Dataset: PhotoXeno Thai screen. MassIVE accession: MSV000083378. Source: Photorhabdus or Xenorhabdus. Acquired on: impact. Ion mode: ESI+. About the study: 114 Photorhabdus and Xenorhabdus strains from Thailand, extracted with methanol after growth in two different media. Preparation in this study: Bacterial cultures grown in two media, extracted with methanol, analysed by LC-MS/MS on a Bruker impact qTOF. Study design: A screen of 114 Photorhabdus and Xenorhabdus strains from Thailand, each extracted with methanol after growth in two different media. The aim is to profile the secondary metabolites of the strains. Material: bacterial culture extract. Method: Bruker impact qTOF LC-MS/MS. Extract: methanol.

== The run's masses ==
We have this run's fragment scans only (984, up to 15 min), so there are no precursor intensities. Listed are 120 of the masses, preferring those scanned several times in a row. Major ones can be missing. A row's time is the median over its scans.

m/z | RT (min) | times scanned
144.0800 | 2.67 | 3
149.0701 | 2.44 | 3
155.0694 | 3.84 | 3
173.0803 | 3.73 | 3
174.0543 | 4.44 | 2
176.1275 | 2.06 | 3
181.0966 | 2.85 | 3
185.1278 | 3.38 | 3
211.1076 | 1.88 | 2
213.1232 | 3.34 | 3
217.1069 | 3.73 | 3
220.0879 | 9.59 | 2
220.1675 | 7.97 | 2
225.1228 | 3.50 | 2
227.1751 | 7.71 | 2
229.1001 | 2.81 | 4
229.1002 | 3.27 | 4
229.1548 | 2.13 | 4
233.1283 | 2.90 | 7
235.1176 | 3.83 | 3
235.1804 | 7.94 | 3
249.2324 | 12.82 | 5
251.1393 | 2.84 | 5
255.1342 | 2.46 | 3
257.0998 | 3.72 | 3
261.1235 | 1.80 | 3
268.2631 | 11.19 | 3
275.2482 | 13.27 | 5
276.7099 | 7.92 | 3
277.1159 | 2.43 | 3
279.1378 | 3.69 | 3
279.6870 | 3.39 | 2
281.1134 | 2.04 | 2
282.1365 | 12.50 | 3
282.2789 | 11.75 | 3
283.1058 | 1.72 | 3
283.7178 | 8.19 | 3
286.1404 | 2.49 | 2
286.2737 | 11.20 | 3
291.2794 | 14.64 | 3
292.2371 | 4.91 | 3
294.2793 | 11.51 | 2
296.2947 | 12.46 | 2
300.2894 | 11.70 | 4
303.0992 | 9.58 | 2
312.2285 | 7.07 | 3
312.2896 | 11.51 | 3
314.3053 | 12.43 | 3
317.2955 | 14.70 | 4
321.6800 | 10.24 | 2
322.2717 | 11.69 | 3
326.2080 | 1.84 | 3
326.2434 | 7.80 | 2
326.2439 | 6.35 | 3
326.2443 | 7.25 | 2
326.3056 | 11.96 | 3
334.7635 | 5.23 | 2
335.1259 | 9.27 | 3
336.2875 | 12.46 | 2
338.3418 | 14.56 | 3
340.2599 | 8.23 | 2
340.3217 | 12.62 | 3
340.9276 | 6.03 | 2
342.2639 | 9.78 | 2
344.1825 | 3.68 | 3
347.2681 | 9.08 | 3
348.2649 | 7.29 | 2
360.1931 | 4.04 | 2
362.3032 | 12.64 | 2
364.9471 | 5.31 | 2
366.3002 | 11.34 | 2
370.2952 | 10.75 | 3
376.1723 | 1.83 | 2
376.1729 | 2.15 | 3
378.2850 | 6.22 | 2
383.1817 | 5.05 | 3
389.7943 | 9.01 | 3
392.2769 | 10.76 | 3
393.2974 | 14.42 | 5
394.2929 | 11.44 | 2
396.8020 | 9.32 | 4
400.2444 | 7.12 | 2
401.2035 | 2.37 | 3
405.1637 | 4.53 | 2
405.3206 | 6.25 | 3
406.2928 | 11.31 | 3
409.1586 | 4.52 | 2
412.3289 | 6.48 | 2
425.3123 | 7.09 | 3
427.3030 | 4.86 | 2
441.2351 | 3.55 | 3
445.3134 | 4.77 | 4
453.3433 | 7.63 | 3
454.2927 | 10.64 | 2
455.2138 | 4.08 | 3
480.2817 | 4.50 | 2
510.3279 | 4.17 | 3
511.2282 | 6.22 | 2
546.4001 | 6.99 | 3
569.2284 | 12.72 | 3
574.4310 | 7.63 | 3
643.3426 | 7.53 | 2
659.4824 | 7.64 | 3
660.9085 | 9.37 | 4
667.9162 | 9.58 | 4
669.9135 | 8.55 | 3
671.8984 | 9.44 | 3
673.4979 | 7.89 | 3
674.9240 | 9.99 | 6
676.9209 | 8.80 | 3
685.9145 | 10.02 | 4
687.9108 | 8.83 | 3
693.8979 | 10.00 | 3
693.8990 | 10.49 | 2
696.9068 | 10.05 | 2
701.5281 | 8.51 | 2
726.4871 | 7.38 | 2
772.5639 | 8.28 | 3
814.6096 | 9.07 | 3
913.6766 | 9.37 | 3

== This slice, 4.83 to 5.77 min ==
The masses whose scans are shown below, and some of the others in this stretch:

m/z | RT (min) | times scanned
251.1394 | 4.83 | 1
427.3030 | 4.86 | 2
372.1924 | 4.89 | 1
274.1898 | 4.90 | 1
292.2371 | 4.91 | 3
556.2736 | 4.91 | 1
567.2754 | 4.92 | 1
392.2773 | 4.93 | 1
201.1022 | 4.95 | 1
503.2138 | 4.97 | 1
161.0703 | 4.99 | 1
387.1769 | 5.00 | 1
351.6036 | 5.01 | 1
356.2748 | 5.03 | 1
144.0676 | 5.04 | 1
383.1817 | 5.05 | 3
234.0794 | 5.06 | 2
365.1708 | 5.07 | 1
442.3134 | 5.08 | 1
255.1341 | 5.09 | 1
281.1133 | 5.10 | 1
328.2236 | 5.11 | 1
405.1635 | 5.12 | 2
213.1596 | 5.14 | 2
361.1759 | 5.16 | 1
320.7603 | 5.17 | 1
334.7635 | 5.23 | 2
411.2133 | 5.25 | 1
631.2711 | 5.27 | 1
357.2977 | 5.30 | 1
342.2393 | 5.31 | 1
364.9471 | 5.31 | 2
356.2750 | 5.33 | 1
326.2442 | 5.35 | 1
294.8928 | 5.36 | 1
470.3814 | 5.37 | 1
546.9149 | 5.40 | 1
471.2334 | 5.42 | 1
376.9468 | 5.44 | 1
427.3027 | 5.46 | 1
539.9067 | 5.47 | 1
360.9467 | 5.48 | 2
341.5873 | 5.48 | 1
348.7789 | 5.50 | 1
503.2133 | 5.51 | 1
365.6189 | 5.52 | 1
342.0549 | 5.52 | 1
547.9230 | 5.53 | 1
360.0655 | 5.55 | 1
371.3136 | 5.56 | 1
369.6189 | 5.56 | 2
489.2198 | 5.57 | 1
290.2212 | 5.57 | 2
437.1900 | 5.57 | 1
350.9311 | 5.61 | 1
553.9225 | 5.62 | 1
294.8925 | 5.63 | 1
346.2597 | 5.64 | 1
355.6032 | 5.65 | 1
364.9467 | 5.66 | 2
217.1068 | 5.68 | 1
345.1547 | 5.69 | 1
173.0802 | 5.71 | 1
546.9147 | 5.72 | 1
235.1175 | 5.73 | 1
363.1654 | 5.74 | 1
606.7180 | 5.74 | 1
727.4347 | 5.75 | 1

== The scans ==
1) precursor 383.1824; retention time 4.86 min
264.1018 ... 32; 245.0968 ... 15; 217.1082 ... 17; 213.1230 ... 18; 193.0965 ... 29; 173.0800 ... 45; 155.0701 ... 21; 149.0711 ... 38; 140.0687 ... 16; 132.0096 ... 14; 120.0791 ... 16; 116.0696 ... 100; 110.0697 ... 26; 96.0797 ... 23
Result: Low-mass fragments fit 116.0696 C5H10NO2+.

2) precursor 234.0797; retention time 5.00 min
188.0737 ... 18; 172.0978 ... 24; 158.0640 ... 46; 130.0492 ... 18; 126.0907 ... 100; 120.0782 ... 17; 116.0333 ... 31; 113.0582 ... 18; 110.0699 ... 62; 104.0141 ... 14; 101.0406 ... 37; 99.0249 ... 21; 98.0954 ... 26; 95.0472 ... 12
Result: Precursor loses CH2O2 to 188.0737. Low-mass fragments fit 116.0333 C4H6NO3+, 98.0954 C6H12N+.

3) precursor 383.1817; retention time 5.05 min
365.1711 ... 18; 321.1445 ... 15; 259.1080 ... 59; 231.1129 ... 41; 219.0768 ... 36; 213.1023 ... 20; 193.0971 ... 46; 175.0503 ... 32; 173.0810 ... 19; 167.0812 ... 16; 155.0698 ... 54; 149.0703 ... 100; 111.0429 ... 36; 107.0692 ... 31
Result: Likely formula C18H26N2O7 ([M+H]+, ion C18H27N2O7+). This scan alone may not settle the call.
Fragment ions: 365.1711 C18H25N2O6+ | 321.1445 C16H21N2O5+ | 231.1129 C13H15N2O2+ | 193.0971 C10H13N2O2+ | 175.0503 C9H7N2O2+ | 173.0810 C8H13O4+ | 167.0812 C8H11N2O2+ | 155.0698 C8H11O3+ | 149.0703 C8H9N2O+ | 111.0429 C6H7O2+ | 107.0692 C4H11O3+

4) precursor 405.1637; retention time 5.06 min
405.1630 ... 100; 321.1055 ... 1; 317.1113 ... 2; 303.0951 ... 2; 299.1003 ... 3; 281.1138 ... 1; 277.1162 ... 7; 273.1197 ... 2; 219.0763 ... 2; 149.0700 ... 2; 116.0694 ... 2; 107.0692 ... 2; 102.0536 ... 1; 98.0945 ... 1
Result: Comes out with scan 3, and the two masses fit one molecule, C18H26N2O7, as [M+H]+ there and [M+Na]+ here. That would make the ion C18H26N2NaO7+.
Fragment ions: 405.1630 C18H26N2NaO7+ (precursor) | 273.1197 C13H18N2NaO3+ | 149.0700 C8H9N2O+ | 116.0694 C5H10NO2+ | 107.0692 C4H11O3+ | 102.0536 C4H8NO2+ | 98.0945 C6H12N+

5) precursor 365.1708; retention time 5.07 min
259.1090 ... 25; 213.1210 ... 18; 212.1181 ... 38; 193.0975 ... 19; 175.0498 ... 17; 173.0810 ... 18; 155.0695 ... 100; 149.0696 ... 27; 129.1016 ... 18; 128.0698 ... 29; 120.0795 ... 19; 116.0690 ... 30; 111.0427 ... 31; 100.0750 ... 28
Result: Comes out with scan 3, and together they fit one molecule, C18H26N2O7, as [M+H]+ there and [M+H-H2O]+ here. Going by this scan only: Low-mass fragments fit 116.0690 C5H10NO2+.

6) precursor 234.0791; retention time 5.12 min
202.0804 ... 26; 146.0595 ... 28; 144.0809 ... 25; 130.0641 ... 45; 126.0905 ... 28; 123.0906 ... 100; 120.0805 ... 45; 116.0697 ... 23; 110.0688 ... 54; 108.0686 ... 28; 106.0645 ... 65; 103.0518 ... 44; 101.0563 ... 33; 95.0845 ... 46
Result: Low-mass fragments fit 116.0697 C5H10NO2+.

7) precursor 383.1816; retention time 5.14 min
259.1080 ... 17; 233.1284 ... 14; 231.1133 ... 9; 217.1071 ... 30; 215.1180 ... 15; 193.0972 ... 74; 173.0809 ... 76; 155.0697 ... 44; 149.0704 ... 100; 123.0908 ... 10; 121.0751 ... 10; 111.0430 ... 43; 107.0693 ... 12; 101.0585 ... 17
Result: Likely formula C18H26N2O7 ([M+H]+, ion C18H27N2O7+). Likely class: Benzene and substituted derivatives.
Fragment ions: 233.1284 C13H17N2O2+ | 231.1133 C13H15N2O2+ | 217.1071 C10H17O5+ | 215.1180 C13H15N2O+ | 193.0972 C10H13N2O2+ | 173.0809 C8H13O4+ | 155.0697 C8H11O3+ | 149.0704 C8H9N2O+ | 123.0908 C7H11N2+ | 121.0751 C7H9N2+ | 111.0430 C6H7O2+ | 107.0693 C4H11O3+ | 101.0585 C5H9O2+

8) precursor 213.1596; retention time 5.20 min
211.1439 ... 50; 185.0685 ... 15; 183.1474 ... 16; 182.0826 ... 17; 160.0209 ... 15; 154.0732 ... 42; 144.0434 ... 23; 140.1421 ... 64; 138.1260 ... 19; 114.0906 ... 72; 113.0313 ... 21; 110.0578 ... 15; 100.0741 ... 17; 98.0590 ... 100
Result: Tentative composition C11H21N2O2+. This scan alone may not settle the call.
Fragment ions: 183.1474 C10H19N2O+ | 140.1421 C9H18N+ | 138.1260 C9H16N+ | 114.0906 C6H12NO+ | 110.0578 C6H8NO+ | 100.0741 C5H10NO+ | 98.0590 C5H8NO+

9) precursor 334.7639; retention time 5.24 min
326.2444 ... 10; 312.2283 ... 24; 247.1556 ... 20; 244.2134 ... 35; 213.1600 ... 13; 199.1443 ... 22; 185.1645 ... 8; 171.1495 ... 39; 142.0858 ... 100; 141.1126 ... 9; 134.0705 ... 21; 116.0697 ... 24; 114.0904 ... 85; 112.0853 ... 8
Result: Low-mass fragments fit 116.0697 C5H10NO2+.

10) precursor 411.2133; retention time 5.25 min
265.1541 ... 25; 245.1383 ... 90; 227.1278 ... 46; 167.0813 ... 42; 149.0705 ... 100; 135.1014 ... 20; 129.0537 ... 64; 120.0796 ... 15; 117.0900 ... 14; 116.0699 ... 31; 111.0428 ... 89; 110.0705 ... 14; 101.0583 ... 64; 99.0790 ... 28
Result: Ranked ion formulas (unconfirmed): C20H31N2O7+ 0.13. Precursor loses C6H10O4 to 265.1541. Low-mass fragments fit 116.0699 C5H10NO2+.

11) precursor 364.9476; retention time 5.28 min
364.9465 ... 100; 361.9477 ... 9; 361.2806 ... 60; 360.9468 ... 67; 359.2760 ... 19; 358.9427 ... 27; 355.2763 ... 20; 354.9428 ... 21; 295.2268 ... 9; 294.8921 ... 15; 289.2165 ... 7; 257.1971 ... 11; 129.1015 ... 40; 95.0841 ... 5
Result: Unknown.

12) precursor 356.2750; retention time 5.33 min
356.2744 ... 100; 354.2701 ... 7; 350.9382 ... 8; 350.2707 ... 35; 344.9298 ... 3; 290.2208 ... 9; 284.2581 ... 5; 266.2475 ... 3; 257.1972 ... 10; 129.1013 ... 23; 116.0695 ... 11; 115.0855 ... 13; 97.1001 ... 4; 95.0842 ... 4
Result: Low-mass fragments fit 116.0695 C5H10NO2+, 115.0855 C5H11N2O+, 97.1001 C7H13+.

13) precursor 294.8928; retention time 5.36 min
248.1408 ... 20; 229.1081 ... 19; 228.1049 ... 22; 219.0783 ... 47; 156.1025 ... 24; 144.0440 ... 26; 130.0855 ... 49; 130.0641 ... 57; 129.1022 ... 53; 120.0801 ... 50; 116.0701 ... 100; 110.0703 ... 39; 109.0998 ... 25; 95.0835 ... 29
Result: No annotation.

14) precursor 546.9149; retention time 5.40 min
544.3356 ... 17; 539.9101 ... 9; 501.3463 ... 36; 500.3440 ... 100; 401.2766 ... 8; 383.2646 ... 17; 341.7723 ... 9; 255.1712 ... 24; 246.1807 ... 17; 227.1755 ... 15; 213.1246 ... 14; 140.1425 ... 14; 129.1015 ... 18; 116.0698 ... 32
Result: Low-mass fragments fit 140.1425 C9H18N+, 116.0698 C5H10NO2+.

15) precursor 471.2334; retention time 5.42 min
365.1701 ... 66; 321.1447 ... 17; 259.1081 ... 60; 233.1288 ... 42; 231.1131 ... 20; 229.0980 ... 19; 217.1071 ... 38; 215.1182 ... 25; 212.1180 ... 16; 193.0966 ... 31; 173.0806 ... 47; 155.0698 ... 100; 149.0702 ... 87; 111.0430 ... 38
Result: Likely formula C22H34N2O9 ([M+H]+, ion C22H35N2O9+).
Fragment ions: 365.1701 C18H25N2O6+ | 217.1071 C10H17O5+ | 215.1182 C13H15N2O+ | 193.0966 C10H13N2O2+ | 173.0806 C8H13O4+ | 155.0698 C8H11O3+ | 149.0702 C8H9N2O+ | 111.0430 C6H7O2+

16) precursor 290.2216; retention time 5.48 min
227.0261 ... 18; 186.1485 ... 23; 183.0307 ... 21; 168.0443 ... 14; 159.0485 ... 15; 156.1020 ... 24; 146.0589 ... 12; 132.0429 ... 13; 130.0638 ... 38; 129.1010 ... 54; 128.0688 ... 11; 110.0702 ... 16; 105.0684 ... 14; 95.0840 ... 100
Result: Ranked ion formulas (unconfirmed): C17H28N3O+ 0.19.

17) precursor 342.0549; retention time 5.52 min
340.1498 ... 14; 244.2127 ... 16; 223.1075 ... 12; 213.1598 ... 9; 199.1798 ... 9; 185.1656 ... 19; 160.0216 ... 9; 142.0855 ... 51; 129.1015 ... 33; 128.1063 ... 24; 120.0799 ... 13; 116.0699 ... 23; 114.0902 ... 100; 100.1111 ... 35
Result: Tentative composition C16H12N3O4S+. This scan alone may not settle the call.

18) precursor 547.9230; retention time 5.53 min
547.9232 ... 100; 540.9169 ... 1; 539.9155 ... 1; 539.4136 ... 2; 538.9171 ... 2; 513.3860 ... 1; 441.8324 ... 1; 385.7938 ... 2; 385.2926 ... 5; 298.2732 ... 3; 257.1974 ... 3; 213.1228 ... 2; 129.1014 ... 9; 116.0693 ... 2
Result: Low-mass fragments fit 116.0693 C5H10NO2+.

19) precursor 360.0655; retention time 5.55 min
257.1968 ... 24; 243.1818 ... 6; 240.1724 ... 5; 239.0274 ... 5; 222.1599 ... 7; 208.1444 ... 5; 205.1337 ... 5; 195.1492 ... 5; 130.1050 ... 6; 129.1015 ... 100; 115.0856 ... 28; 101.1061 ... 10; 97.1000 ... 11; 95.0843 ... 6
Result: Tentative composition C16H14N3O5S+. This scan alone may not settle the call.

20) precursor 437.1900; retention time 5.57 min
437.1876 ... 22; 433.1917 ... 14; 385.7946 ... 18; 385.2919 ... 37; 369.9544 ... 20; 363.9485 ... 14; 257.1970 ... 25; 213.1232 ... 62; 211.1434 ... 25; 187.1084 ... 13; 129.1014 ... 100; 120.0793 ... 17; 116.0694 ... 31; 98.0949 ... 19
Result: Low-mass fragments fit 116.0694 C5H10NO2+, 98.0949 C6H12N+.

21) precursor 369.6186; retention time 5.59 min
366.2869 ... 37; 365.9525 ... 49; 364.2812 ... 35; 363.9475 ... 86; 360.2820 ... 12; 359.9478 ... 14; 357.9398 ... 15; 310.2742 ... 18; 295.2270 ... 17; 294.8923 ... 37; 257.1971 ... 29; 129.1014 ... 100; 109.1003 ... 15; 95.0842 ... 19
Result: Unknown.

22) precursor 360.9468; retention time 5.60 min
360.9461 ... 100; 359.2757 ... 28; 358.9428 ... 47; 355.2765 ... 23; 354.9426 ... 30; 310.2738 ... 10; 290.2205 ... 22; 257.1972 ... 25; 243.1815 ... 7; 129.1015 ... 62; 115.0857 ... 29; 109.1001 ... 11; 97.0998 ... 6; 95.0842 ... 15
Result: Low-mass fragments fit 115.0857 C5H11N2O+, 97.0998 C7H13+.

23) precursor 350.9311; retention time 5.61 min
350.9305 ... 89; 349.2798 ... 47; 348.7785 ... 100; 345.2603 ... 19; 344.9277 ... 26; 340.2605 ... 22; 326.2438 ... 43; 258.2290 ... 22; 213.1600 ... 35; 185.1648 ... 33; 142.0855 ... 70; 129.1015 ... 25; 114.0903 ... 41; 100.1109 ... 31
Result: Low-mass fragments fit 100.1109 C6H14N+.

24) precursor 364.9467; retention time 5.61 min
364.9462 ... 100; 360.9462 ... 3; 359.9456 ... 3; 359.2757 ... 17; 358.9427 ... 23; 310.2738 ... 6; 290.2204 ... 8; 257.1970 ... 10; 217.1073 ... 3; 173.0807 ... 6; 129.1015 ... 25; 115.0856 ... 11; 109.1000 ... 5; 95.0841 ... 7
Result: Low-mass fragments fit 115.0856 C5H11N2O+.

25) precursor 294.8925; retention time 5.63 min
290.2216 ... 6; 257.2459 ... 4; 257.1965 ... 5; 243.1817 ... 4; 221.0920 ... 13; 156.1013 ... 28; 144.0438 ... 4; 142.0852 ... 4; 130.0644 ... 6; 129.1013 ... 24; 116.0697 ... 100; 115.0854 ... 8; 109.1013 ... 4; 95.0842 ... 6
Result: No annotation.

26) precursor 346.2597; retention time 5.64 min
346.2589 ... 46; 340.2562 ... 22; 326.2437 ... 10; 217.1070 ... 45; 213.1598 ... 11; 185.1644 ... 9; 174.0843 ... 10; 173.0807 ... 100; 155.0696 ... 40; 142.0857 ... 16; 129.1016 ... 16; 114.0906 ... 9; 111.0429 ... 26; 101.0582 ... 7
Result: Tentative composition C18H36NO5+.
Fragment ions: 346.2589 C18H36NO5+ (precursor) | 217.1070 C10H17O5+ | 173.0807 C8H13O4+ | 155.0696 C8H11O3+ | 142.0857 C7H12NO2+ | 114.0906 C6H12NO+ | 111.0429 C6H7O2+ | 101.0582 C5H9O2+

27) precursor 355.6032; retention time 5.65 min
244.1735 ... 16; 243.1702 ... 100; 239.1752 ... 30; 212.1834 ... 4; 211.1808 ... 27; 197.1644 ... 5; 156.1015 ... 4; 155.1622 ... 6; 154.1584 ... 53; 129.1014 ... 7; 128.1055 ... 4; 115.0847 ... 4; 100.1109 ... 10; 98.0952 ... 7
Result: Low-mass fragments fit 154.1584 C10H20N+, 100.1109 C6H14N+, 98.0952 C6H12N+.

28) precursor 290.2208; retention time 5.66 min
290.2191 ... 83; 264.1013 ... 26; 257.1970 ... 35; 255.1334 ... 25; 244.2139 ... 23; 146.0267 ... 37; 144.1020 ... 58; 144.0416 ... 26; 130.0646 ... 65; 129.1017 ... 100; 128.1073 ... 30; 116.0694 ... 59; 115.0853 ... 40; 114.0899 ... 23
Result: Precursor loses CH2O2 to 244.2139. Low-mass fragments fit 115.0853 C5H11N2O+.

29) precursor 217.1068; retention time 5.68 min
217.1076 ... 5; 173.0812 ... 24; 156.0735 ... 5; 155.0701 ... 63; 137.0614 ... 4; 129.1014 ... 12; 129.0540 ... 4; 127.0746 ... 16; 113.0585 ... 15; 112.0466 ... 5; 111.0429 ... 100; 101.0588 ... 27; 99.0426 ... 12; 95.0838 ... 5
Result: Formula only (level 4): ion C9H14N4NaO+; adduct uncertain.

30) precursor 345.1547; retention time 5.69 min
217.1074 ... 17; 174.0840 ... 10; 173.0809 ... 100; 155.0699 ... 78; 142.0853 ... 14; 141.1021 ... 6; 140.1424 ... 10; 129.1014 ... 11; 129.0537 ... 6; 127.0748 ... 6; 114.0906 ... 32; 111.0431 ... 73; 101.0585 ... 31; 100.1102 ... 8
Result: Possibly a dimer of the ion at 173.0809. Ranked ion formulas (unconfirmed): C17H21N4O4+ 0.08. Low-mass fragments fit 140.1424 C9H18N+, 100.1102 C6H14N+.

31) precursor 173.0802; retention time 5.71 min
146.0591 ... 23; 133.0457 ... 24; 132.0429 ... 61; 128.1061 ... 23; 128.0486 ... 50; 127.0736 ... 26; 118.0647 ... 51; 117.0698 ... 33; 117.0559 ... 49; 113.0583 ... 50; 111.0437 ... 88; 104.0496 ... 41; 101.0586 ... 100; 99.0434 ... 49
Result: Composition C8H13O4+; not identified further. This scan alone may not settle the call.

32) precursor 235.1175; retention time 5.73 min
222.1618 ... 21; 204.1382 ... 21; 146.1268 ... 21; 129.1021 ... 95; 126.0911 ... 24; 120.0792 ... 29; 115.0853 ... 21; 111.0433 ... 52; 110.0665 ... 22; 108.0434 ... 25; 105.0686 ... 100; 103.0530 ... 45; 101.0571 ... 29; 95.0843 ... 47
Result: Ranked ion formulas (unconfirmed): C11H15N4O2+ 0.43. Low-mass fragments fit 115.0853 C5H11N2O+.

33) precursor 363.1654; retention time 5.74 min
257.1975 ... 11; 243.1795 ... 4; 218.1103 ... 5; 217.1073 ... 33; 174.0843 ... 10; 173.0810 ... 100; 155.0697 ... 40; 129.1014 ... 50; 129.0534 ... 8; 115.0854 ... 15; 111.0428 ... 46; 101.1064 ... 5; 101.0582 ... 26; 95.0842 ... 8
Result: Ranked ion formulas (unconfirmed): C17H23N4O5+ 0.09. Precursor loses C6H10O4 to 217.1073. Low-mass fragments fit 115.0854 C5H11N2O+, 101.1064 C5H13N2+.

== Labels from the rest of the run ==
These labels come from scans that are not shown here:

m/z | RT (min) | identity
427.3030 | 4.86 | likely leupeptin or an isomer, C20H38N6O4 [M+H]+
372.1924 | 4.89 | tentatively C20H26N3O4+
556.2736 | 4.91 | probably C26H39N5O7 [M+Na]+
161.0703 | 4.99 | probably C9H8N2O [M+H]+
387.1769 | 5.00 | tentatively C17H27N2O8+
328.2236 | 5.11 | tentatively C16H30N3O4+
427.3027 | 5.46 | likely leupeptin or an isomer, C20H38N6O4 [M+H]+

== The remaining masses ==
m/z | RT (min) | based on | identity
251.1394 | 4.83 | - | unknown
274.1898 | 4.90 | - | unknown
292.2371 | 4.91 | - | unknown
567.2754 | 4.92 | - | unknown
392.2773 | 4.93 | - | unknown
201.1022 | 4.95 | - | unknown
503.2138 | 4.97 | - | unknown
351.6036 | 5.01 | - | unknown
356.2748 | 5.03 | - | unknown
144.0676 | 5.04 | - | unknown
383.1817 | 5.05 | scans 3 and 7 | probably C18H26N2O7 [M+H]+
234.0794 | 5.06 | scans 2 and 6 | unknown
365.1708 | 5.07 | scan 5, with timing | probably [M+H-H2O]+ of the molecule that gives 383.1817 (C18H26N2O7)
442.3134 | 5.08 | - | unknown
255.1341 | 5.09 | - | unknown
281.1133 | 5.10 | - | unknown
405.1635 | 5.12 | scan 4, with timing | probably [M+Na]+ of the molecule that gives 383.1817 (C18H26N2O7)
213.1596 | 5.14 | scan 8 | tentatively C11H21N2O2+
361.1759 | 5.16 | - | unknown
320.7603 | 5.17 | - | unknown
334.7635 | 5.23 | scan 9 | unknown
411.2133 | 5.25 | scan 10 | unknown
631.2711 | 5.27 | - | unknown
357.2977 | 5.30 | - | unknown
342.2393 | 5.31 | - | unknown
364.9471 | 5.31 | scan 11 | unknown
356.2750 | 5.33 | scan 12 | unknown
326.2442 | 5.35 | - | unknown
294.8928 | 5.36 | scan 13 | unknown
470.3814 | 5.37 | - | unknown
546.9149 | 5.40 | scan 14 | unknown
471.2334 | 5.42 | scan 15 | probably C22H34N2O9 [M+H]+
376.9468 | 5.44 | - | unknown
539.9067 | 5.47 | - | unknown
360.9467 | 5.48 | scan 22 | unknown
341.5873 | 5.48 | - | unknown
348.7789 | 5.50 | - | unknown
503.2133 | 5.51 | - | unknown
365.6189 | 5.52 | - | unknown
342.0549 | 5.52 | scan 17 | tentatively C16H12N3O4S+
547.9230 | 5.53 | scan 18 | unknown
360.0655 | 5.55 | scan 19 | tentatively C16H14N3O5S+
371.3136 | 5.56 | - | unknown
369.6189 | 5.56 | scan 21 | unknown
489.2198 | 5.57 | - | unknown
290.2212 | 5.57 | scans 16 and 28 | unknown
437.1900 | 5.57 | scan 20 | unknown
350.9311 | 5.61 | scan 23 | unknown
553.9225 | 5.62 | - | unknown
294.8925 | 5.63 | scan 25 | unknown
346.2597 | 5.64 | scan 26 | tentatively C18H36NO5+
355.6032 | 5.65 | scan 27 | unknown
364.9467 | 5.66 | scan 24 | unknown
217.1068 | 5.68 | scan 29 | C9H14N4NaO+
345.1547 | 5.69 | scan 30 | unknown
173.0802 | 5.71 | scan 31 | probably C8H13O4+
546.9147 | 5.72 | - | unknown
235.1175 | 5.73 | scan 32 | unknown
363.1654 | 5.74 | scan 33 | unknown
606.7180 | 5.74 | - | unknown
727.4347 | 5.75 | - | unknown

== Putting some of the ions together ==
- At 5.05 min, 3 masses probably come from one molecule, C18H26N2O7: 383.1817 [M+H]+, 405.1635 [M+Na]+ and 365.1708 [M+H-H2O]+.